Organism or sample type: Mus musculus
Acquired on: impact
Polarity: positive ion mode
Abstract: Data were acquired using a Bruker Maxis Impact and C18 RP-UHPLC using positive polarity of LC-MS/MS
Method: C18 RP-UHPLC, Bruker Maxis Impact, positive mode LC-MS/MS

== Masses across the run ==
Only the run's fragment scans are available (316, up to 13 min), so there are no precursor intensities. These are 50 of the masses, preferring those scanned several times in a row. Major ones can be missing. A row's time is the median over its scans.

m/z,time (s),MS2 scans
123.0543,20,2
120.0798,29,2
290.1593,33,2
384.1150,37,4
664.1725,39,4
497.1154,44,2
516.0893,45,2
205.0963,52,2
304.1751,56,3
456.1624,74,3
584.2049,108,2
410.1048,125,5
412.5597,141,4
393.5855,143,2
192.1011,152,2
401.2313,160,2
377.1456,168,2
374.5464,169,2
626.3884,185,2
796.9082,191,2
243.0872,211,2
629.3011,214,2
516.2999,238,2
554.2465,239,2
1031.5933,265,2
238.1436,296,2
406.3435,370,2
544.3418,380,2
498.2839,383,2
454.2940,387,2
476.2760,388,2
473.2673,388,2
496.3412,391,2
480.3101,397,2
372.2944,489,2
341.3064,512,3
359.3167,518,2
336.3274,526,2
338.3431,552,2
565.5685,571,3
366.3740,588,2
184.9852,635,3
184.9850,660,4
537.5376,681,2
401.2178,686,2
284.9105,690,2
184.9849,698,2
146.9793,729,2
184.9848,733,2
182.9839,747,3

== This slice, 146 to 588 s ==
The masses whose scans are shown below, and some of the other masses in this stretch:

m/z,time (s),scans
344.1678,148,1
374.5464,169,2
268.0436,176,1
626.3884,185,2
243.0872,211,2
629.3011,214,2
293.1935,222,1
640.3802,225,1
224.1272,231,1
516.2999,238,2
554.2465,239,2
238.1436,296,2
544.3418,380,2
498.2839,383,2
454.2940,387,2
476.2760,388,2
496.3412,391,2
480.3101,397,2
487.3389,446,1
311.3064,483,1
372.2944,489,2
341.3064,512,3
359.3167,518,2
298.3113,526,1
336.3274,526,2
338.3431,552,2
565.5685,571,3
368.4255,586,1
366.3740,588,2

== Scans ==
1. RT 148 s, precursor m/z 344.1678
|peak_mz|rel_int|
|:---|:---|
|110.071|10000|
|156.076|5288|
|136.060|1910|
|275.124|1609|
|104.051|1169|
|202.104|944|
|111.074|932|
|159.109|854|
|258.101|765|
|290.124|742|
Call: Ranked ion formulas (unconfirmed): C14H27NNaO7+, score 0.11.

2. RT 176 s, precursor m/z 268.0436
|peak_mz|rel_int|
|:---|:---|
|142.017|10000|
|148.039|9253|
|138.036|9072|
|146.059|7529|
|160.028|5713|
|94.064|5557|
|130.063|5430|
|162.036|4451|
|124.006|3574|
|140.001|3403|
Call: No annotation.

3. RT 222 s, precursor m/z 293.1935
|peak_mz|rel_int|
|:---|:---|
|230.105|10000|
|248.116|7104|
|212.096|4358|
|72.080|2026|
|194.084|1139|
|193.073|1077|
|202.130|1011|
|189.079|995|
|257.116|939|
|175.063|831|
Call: Mass differences fit C3H9NO2 to 202.130. By mass alone: 72.080 C4H10N+.

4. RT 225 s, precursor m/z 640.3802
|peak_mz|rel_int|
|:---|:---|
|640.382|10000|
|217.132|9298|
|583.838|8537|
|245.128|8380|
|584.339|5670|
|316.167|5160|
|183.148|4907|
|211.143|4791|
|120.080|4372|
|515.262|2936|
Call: By mass alone: 120.080 C8H10N+.

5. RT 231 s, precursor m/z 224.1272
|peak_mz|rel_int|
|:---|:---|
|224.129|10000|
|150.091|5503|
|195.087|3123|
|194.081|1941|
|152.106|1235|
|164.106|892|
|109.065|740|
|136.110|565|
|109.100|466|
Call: Ion formula probably C12H18NO3+.
Peak formulas, by exact mass: 109.065: C7H9O+; 109.100: C8H13+; 150.091: C9H12NO+ (loss of C3H6O2); 152.106: C9H14NO+ (loss of C3H4O2); 164.106: C10H14NO+ (loss of C2H4O2); 194.081: C10H12NO3+ (loss of C2H6); 224.129: C12H18NO3+ precursor

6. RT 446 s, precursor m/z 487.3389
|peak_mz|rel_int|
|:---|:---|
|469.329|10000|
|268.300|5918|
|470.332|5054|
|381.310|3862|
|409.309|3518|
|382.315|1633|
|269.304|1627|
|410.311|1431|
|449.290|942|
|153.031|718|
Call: Ion formula probably C30H47O5+. The call may need more than this one scan.
Peak formulas, by exact mass: 381.310: C27H41O+; 409.309: C28H41O2+ (loss of C2H6O3); 469.329: C30H45O4+ (loss of H2O)

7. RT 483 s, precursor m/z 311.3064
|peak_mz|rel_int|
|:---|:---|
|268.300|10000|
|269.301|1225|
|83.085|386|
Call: Ion formula probably C19H39N2O+.
Peak formulas, by exact mass: 268.300: C18H38N+ (loss of HNCO)

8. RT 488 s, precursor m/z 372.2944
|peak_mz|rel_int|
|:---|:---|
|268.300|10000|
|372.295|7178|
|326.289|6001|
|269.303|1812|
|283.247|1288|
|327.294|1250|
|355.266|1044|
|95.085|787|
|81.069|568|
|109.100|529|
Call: Mass differences fit NH3 to 355.266, CH2O2 to 326.289. By mass alone: 109.100 C8H13+, 95.085 C7H11+, 81.069 C6H9+.

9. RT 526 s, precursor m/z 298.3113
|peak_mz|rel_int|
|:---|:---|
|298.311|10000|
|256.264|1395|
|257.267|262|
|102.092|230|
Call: Ion C19H40NO+, likely [M+H]+ of C19H39NO; structure open. Class: Fatty Acyls.
Peak formulas, by exact mass: 102.092: C5H12NO+; 256.264: C16H34NO+ (loss of C3H6); 298.311: C19H40NO+ precursor
Possible structures for C19H39NO [M+H]+ (probability): Hexadecanoic acid propylamide, CCCCCCCCCCCCCCCC(=O)NCCC (15%); Palmitoylisopropylamide, CCCCCCCCCCCCCCCC(=O)NC(C)C (9%); not listed (76%)

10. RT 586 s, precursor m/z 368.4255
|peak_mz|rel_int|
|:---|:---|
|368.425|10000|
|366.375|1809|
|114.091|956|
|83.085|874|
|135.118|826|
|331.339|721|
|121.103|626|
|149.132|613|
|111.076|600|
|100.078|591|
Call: By mass alone: 149.132 C11H17+, 83.085 C6H11+.

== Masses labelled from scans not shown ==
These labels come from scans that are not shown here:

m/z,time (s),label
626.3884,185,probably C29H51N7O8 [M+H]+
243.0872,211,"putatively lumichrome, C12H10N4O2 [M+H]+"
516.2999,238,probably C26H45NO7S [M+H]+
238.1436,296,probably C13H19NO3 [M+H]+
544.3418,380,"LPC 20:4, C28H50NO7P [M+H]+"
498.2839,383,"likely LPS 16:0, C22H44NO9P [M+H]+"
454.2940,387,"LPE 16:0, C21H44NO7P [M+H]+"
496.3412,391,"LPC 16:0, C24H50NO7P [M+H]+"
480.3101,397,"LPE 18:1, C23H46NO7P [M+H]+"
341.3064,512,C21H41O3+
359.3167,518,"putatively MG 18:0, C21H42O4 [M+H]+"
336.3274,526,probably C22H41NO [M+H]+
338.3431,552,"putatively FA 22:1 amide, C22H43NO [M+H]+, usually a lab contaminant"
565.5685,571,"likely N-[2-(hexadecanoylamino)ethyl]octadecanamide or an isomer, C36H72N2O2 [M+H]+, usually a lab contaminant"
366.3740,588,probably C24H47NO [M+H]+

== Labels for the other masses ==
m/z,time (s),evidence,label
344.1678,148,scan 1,not assigned
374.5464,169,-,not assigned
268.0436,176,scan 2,not assigned
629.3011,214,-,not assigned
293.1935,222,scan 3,not assigned
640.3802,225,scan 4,not assigned
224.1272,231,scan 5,tentatively C12H18NO3+
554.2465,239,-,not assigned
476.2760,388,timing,probably [M+Na]+ of the molecule that gives 454.2940 (LPE 16:0)
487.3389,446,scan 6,tentatively C30H47O5+
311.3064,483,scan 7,tentatively C19H39N2O+
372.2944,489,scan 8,not assigned
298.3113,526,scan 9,probably C19H39NO [M+H]+
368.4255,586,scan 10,not assigned

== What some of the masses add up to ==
- At 387 s, 2 masses probably come from one molecule, LPE 16:0 (C21H44NO7P): 454.2940 [M+H]+ and 476.2760 [M+Na]+.